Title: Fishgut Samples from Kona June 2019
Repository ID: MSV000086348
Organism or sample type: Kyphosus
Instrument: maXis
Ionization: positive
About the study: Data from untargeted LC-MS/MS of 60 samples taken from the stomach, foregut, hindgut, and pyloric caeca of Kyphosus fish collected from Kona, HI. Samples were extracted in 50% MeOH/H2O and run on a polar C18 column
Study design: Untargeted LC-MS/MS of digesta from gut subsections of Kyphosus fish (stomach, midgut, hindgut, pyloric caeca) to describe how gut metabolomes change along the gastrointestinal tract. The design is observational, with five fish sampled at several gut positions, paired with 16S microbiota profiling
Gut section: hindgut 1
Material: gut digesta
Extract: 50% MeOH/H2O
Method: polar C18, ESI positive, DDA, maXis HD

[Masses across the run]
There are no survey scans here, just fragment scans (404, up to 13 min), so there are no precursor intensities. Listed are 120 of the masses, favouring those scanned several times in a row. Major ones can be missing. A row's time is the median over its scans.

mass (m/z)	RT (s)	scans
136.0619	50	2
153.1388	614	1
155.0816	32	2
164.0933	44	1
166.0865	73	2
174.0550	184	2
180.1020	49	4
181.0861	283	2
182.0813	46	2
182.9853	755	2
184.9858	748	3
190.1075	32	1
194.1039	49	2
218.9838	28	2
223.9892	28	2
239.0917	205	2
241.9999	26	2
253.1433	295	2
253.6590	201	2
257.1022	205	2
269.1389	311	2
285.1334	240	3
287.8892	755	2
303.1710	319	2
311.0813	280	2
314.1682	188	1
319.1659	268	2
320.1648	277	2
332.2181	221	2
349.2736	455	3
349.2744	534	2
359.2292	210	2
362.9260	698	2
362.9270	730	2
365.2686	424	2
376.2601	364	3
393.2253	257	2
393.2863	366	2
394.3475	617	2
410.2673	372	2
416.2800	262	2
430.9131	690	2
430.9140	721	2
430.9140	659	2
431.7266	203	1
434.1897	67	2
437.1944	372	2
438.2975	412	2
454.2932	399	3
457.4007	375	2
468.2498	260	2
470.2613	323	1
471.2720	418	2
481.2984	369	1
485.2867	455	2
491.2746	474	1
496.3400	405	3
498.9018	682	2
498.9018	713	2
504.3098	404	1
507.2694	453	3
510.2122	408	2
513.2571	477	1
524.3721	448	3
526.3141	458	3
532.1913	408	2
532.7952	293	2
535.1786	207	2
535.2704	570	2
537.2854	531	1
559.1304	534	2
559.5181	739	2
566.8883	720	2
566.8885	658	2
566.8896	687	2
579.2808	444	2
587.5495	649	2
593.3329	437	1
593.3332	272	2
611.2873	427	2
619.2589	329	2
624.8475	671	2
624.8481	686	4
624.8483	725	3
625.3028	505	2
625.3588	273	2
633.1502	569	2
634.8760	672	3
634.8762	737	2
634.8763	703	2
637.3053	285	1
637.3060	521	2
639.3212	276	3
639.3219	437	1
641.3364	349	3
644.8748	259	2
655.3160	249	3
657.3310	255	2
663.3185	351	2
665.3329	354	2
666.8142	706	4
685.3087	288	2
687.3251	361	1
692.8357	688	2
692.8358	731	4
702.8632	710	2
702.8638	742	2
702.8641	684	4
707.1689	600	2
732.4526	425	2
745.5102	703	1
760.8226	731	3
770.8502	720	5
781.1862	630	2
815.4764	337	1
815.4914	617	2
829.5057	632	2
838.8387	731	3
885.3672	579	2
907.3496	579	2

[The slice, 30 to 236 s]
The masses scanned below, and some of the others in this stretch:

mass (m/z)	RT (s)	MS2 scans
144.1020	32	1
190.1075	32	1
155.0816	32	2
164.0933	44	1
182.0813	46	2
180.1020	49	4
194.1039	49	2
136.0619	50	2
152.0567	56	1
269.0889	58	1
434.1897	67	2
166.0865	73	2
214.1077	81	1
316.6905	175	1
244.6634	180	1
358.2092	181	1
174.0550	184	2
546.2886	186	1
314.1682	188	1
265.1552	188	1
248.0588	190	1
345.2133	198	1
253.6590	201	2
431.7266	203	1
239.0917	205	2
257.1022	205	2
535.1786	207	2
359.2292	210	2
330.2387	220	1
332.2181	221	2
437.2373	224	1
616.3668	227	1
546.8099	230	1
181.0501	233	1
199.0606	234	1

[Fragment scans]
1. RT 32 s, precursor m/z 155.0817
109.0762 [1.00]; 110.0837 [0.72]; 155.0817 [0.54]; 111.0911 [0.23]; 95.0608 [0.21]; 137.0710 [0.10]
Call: Ion formula C7H11N2O2+; adduct and structure open.
Peaks: 95.0608 C5H7N2+; 109.0762 C6H9N2+; 111.0911 C6H11N2+; 137.0710 C7H9N2O+; 155.0817 precursor
Ranked candidates for C7H10N2O2 [M+H]+: 2-(3,5-dimethylimidazol-4-yl)acetic acid, Cc1ncn(C)c1CC(=O)O: 0.09; 2-(2,3-dimethylimidazol-4-yl)acetic acid, Cc1ncc(CC(=O)O)n1C: 0.03; none of these: 0.88

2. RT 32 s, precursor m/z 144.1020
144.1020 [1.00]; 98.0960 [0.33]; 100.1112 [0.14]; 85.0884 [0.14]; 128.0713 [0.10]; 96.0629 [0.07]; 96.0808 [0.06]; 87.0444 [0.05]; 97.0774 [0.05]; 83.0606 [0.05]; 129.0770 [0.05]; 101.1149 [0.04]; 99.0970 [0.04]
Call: Ion formula C7H14NO2+; adduct and structure open.
Peaks: 87.0444 C4H7O2+; 96.0808 C6H10N+; 98.0960 C6H12N+; 128.0713 C6H10NO2+; 144.1020 precursor

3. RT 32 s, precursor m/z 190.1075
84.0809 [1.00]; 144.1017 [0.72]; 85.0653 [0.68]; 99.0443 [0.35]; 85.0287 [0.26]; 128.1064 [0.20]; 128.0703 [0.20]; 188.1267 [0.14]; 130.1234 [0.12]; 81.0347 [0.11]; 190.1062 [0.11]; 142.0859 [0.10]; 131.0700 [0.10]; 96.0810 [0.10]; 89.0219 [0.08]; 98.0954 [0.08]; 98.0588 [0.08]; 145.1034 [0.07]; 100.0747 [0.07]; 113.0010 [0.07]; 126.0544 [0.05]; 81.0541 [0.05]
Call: Ion formula C8H16NO4+; adduct and structure open.
Peaks: 84.0809 C5H10N+; 85.0287 C4H5O2+; 85.0653 C5H9O+; 96.0810 C6H10N+; 99.0443 C5H7O2+; 126.0544 C6H8NO2+; 128.0703 C6H10NO2+; 128.1064 C7H14NO+; 131.0700 C6H11O3+; 142.0859 C7H12NO2+; 144.1017 C7H14NO2+; 190.1062 precursor

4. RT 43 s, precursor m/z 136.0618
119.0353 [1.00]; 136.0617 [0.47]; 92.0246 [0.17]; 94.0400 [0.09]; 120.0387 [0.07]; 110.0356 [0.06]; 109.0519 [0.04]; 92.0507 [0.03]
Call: [M+H]+ of Adenine (C5H5N5); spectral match. Nc1ncnc2[nH]cnc12 Stereochemistry is not determined.
Peaks: 92.0246 C4H2N3+; 94.0400 C4H4N3+; 109.0519 C4H5N4+; 119.0353 C5H3N4+; 136.0617 precursor

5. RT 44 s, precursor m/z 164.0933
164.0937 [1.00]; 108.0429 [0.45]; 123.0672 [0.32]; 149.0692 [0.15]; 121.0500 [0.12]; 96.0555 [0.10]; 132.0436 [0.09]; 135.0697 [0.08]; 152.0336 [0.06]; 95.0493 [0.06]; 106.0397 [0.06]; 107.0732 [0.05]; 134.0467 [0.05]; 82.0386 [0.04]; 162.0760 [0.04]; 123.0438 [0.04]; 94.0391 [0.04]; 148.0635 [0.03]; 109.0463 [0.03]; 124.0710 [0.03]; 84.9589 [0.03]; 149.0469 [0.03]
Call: Ion formula C7H10N5+; adduct and structure open.
Peaks: 96.0555 C4H6N3+; 106.0397 C5H4N3+; 108.0429 C4H4N4+•; 123.0672 C5H7N4+; 132.0436 C6H4N4+•; 134.0467 C5H4N5+; 149.0692 C6H7N5+•; 164.0937 precursor

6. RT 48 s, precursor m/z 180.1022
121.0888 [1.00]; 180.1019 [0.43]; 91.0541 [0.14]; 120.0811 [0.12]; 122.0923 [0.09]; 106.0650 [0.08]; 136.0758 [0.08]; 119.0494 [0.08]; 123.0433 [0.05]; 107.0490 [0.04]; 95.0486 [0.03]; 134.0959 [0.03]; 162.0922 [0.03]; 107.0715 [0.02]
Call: C10H14NO2+; most likely C10H13NO2 as [M+H]+. No structure assigned. Likely class: Pyridines and derivatives.
Peaks: 91.0541 C7H7+; 106.0650 C7H8N+; 119.0494 C8H7O+; 120.0811 C8H10N+; 121.0888 C8H11N+•; 123.0433 C7H7O2+; 136.0758 C8H10NO+; 180.1019 precursor

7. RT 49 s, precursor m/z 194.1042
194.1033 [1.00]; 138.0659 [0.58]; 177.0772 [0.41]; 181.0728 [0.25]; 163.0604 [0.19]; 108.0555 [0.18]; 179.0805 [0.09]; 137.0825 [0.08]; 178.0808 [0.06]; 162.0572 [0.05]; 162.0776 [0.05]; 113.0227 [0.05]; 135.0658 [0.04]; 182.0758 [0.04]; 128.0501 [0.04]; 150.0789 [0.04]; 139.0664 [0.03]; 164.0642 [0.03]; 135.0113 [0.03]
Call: C8H12N5O+; most likely C8H11N5O as [M+H]+. No structure assigned. Likely class: Imidazopyrimidines.
Peaks: 108.0555 C5H6N3+; 135.0658 C6H7N4+; 137.0825 C6H9N4+; 138.0659 C6H8N3O+; 162.0776 C7H8N5+; 177.0772 C8H9N4O+; 194.1033 precursor
Ranked candidates for C8H11N5O [M+H]+: 2-methylamino-3,7-dimethyl-6-oxo-3,6-dihydropurine, CNc1nc(=O)c2c(ncn2C)n1C: 0.14; Cn1c(=O)c2c(ncn2C)n(C)c1=N: 0.13; Cn1c(=O)c2ncn(C)c2n(C)c1=N (in silico): 0.03; none of these: 0.70

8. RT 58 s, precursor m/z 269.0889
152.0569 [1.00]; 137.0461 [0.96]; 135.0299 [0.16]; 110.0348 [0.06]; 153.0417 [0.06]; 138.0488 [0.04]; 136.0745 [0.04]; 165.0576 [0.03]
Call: Ion formula C10H13N4O5+; adduct and structure open.
Peaks: 110.0348 C4H4N3O+; 137.0461 C5H5N4O+; 153.0417 C5H5N4O2+

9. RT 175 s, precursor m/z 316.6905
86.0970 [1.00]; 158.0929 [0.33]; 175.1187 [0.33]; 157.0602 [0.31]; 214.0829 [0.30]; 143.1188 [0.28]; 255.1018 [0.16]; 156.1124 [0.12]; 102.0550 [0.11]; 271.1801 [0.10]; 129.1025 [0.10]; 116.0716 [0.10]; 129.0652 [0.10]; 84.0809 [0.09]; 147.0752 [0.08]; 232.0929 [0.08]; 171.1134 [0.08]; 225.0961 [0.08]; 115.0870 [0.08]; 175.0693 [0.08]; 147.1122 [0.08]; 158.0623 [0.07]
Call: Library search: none. No formula scored well. Fragments with one fitting formula: 115.0870 C5H11N2O+, 102.0550 C4H8NO2+, 86.0970 C5H12N+, 84.0809 C5H10N+.

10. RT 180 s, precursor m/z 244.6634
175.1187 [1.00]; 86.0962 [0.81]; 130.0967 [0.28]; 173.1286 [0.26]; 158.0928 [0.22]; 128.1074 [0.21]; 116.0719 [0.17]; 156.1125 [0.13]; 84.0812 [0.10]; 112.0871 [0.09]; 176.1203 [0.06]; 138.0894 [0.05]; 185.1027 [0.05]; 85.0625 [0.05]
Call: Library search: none. No formula scored well.

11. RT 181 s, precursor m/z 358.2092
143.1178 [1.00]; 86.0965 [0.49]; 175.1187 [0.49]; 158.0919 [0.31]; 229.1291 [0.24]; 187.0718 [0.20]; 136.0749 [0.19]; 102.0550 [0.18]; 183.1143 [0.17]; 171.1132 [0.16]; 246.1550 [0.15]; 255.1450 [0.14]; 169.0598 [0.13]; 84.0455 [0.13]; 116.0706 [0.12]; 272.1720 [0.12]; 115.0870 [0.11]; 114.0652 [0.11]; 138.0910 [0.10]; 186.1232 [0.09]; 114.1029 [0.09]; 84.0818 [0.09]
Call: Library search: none. Formula candidates: C15H28N5O5+, score 0.20. Fragments with one fitting formula: 171.1132 C8H15N2O2+, 158.0919 C6H12N3O2+, 116.0706 C5H10NO2+, 115.0870 C5H11N2O+, 102.0550 C4H8NO2+, 86.0965 C5H12N+.

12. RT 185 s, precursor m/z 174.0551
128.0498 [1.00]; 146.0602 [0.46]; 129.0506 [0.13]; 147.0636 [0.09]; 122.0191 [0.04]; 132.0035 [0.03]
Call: Ion formula C10H8NO2+; adduct and structure open.
Peaks: 128.0498 C9H6N+; 146.0602 C9H8NO+

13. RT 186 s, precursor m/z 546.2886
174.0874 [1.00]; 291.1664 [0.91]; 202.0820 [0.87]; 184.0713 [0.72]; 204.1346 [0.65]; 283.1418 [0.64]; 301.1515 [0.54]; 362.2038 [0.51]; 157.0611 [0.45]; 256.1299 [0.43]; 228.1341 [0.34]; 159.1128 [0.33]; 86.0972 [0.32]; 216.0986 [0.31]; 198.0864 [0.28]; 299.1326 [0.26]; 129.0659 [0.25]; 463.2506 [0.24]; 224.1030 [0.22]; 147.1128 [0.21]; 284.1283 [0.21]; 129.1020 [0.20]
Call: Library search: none. No formula scored well. Fragments with one fitting formula: 174.0874 C6H12N3O3+, 157.0611 C6H9N2O3+, 147.1128 C6H15N2O2+, 129.0659 C5H9N2O2+, 86.0972 C5H12N+.

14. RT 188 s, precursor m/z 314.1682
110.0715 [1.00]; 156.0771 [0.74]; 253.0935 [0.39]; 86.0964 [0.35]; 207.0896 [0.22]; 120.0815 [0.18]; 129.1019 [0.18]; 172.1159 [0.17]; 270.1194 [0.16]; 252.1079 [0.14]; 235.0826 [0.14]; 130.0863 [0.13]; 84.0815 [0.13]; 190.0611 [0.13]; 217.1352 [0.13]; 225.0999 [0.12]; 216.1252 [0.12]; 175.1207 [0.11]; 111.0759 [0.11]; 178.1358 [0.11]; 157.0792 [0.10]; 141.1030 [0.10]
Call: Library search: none. No formula scored well. Fragments with one fitting formula: 141.1030 C7H13N2O+, 120.0815 C8H10N+, 110.0715 C5H8N3+, 86.0964 C5H12N+, 84.0815 C5H10N+.

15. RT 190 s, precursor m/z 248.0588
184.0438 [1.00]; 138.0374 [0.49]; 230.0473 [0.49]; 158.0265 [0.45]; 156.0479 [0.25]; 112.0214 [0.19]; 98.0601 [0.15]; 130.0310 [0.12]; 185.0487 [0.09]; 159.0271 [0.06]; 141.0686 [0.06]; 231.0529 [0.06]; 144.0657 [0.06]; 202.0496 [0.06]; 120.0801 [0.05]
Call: Best ion formula, uncertain: C9H14NO5S+.
Peaks: 98.0601 C5H8NO+; 112.0214 C5H6NS+; 120.0801 C8H10N+; 138.0374 C7H8NS+; 144.0657 C6H10NO3+; 156.0479 C7H10NOS+; 158.0265 C6H8NO2S+; 184.0438 C8H10NO2S+; 230.0473 C9H12NO4S+

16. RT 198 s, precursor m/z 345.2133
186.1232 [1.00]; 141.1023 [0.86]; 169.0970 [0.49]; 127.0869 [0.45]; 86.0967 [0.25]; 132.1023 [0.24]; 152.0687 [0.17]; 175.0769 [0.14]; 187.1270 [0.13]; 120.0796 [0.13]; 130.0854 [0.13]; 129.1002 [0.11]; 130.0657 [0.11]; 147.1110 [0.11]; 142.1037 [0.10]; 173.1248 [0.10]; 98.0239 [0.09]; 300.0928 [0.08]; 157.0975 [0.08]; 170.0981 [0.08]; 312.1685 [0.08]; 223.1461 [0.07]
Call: C15H29N4O5+; most likely C15H28N4O5 as [M+H]+. No structure assigned.
Peaks: 86.0967 C5H12N+; 98.0239 C4H4NO2+; 127.0869 C6H11N2O+; 130.0657 C9H8N+; 132.1023 C6H14NO2+; 141.1023 C7H13N2O+; 157.0975 C7H13N2O2+; 169.0970 C8H13N2O2+; 186.1232 C8H16N3O2+
Ranked candidates for C15H28N4O5 [M+H]+: Asn-Val-Leu, CC(C)CC(NC(=O)C(NC(=O)C(N)CC(N)=O)C(C)C)C(=O)O: 0.19; Asn-Val-Ile, CCC(C)C(NC(=O)C(NC(=O)C(N)CC(N)=O)C(C)C)C(=O)O: 0.05; none of these: 0.76

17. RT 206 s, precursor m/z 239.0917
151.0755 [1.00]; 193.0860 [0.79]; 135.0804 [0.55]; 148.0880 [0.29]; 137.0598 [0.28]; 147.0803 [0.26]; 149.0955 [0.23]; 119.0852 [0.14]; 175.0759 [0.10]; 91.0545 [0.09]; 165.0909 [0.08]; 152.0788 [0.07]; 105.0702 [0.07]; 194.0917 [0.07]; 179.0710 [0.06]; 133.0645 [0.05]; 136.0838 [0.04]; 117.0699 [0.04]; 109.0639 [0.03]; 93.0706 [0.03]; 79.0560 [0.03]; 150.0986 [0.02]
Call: C12H15O5+; most likely C12H14O5 as [M+H]+. No structure assigned.
Peaks: 91.0545 C7H7+; 105.0702 C8H9+; 119.0852 C9H11+; 133.0645 C9H9O+; 135.0804 C9H11O+; 137.0598 C8H9O2+; 147.0803 C10H11O+; 148.0880 C10H12O+•; 149.0955 C10H13O+; 151.0755 C9H11O2+; 165.0909 C10H13O2+; 175.0759 C11H11O2+; 179.0710 C10H11O3+; 193.0860 C11H13O3+

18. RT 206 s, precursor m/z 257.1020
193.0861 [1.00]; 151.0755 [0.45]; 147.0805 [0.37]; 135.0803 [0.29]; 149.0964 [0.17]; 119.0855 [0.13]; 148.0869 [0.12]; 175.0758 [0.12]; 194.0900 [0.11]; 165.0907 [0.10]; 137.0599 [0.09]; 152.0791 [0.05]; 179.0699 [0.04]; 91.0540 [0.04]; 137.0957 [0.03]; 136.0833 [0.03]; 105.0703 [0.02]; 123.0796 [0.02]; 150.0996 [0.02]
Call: C12H17O6+; most likely C12H16O6 as [M+H]+. No structure assigned.
Peaks: 91.0540 C7H7+; 119.0855 C9H11+; 135.0803 C9H11O+; 137.0599 C8H9O2+; 147.0805 C10H11O+; 149.0964 C10H13O+; 151.0755 C9H11O2+; 165.0907 C10H13O2+; 175.0758 C11H11O2+; 179.0699 C10H11O3+; 193.0861 C11H13O3+
Ranked candidates for C12H16O6 [M+H]+: Paralactonic acid D, CC1C=C(CCC(=O)O)C(=O)OC1CCC(=O)O: 0.07; CC1(C)CC(=O)C(C(CC(=O)O)C(=O)O)=C(O)C1: 0.04; none of these: 0.89

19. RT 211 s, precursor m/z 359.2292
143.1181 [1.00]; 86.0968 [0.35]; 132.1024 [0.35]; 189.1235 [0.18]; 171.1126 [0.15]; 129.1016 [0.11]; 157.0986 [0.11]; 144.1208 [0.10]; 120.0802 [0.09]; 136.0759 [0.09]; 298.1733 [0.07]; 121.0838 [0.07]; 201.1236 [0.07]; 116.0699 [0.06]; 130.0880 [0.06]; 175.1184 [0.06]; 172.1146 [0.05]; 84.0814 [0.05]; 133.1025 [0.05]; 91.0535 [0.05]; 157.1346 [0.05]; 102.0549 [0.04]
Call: C16H31N4O5+; most likely C16H30N4O5 as [M+H]+. No structure assigned.
Peaks: 84.0814 C5H10N+; 86.0968 C5H12N+; 91.0535 C7H7+; 102.0549 C4H8NO2+; 116.0699 C5H10NO2+; 120.0802 C8H10N+; 129.1016 C6H13N2O+; 132.1024 C6H14NO2+; 136.0759 C8H10NO+; 143.1181 C7H15N2O+; 157.1346 C8H17N2O+; 171.1126 C8H15N2O2+; 175.1184 C6H15N4O2+; 189.1235 C8H17N2O3+; 201.1236 C9H17N2O3+

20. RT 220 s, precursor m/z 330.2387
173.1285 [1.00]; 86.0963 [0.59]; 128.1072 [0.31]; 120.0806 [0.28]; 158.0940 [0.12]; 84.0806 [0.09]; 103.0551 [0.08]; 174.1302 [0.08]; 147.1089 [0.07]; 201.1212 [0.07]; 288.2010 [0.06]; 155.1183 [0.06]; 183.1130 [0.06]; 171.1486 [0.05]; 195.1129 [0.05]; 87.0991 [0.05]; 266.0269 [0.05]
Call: C16H32N3O4+; most likely C16H31N3O4 as [M+H]+. No structure assigned.
Peaks: 84.0806 C5H10N+; 86.0963 C5H12N+; 103.0551 C8H7+; 120.0806 C8H10N+; 128.1072 C7H14NO+; 155.1183 C8H15N2O+; 171.1486 C9H19N2O+; 173.1285 C8H17N2O2+; 183.1130 C9H15N2O2+

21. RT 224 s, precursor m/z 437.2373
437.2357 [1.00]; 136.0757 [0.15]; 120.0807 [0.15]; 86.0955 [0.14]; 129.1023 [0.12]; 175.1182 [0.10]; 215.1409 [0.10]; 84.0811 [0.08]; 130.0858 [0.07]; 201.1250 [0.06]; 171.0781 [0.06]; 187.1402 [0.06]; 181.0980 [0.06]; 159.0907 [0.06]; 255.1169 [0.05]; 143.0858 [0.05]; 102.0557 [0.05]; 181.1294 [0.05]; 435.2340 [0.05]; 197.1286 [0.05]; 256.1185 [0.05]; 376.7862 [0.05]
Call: C19H34N4NaO6+; most likely C19H34N4O6 as [M+Na]+. No structure assigned. This ion alone may not settle the call.
Peaks: 84.0811 C5H10N+; 102.0557 C4H8NO2+; 120.0807 C8H10N+; 129.1023 C6H13N2O+; 130.0858 C6H12NO2+; 136.0757 C8H10NO+; 143.0858 C11H11+; 171.0781 C10H12NaO+; 175.1182 C6H15N4O2+; 181.0980 C9H13N2O2+; 181.1294 C5H17N4O3+; 197.1286 C10H17N2O2+; 201.1250 C12H18NaO+; 215.1409 C13H20NaO+; 256.1185 C12H18NO5+

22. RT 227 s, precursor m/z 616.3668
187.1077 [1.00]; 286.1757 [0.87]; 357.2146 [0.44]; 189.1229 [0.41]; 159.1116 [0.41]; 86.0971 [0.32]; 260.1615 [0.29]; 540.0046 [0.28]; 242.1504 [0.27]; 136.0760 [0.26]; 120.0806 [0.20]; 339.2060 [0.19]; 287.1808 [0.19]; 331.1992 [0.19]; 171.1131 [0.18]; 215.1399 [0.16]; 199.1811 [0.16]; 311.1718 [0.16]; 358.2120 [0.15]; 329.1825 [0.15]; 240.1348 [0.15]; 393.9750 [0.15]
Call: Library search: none. No formula scored well. Fragments with one fitting formula: 171.1131 C8H15N2O2+, 136.0760 C8H10NO+, 120.0806 C8H10N+, 86.0971 C5H12N+.

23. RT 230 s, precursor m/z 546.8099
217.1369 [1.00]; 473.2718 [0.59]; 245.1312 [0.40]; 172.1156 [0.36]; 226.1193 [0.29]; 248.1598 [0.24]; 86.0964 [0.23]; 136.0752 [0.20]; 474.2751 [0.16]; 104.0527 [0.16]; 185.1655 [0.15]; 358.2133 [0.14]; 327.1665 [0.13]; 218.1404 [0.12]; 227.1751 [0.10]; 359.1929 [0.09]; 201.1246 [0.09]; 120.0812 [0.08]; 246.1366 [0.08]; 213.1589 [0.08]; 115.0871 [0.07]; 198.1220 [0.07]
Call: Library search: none. No formula scored well. Fragments with one fitting formula: 120.0812 C8H10N+, 115.0871 C5H11N2O+, 86.0964 C5H12N+.

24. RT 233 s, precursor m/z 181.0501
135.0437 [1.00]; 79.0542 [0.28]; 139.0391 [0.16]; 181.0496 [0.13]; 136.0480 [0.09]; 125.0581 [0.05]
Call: Ion formula C9H9O4+; adduct and structure open.
Peaks: 79.0542 C6H7+; 135.0437 C8H7O2+; 139.0391 C7H7O3+; 181.0496 precursor

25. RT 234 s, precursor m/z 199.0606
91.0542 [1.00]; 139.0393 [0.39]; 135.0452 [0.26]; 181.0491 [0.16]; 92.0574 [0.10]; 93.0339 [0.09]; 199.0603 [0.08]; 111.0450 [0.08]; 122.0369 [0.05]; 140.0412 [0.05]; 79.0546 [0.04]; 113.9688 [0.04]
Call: Tentatively Salvianic acid A, O=C(O)C(O)Cc1ccc(O)c(O)c1 (C9H10O5, [M+H]+).
Peaks: 79.0546 C6H7+; 91.0542 C7H7+; 93.0339 C6H5O+; 111.0450 C6H7O2+; 135.0452 C8H7O2+; 139.0393 C7H7O3+; 181.0491 C9H9O4+; 199.0603 precursor
Ranked candidates for C9H10O5 [M+H]+: Salvianic acid A, O=C(O)C(O)Cc1ccc(O)c(O)c1: 0.64; none of these: 0.36

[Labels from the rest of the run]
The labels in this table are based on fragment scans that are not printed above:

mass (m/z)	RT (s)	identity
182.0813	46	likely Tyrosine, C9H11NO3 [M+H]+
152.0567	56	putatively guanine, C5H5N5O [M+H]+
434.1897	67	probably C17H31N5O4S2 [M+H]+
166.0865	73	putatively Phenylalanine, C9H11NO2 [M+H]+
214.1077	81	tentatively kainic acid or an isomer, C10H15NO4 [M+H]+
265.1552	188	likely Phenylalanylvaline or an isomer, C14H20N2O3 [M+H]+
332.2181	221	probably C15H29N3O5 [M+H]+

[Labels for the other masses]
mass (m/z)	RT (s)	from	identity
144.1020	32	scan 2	C7H14NO2+
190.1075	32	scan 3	C8H16NO4+
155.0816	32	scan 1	C7H11N2O2+
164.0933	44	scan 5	C7H10N5+
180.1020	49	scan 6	probably C10H13NO2 [M+H]+
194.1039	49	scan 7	probably C8H11N5O [M+H]+
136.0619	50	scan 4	putatively Adenine, C5H5N5 [M+H]+
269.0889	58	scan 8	C10H13N4O5+
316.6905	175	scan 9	not assigned
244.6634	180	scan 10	not assigned
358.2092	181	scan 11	not assigned
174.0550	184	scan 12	C10H8NO2+
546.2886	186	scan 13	not assigned
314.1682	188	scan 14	not assigned
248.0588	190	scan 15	tentatively C9H14NO5S+
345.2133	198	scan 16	probably C15H28N4O5 [M+H]+
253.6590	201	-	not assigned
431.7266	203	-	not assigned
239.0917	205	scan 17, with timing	probably [M+H-H2O]+ of the molecule that gives 257.1022 (C12H16O6)
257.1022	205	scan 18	probably C12H16O6 [M+H]+
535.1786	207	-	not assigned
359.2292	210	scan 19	probably C16H30N4O5 [M+H]+
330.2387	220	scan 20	probably C16H31N3O4 [M+H]+
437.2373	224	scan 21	probably C19H34N4O6 [M+Na]+
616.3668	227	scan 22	not assigned
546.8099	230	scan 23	not assigned
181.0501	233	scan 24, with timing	probably [M+H-H2O]+ of the molecule that gives 199.0606 (tentatively Salvianic acid A)
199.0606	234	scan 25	tentatively Salvianic acid A, C9H10O5 [M+H]+

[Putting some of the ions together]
- At 205 s, 2 masses probably come from one molecule, C12H16O6: 257.1022 [M+H]+ and 239.0917 [M+H-H2O]+.
- At 234 s, 2 masses probably come from one molecule, tentatively Salvianic acid A (C9H10O5): 199.0606 [M+H]+ and 181.0501 [M+H-H2O]+.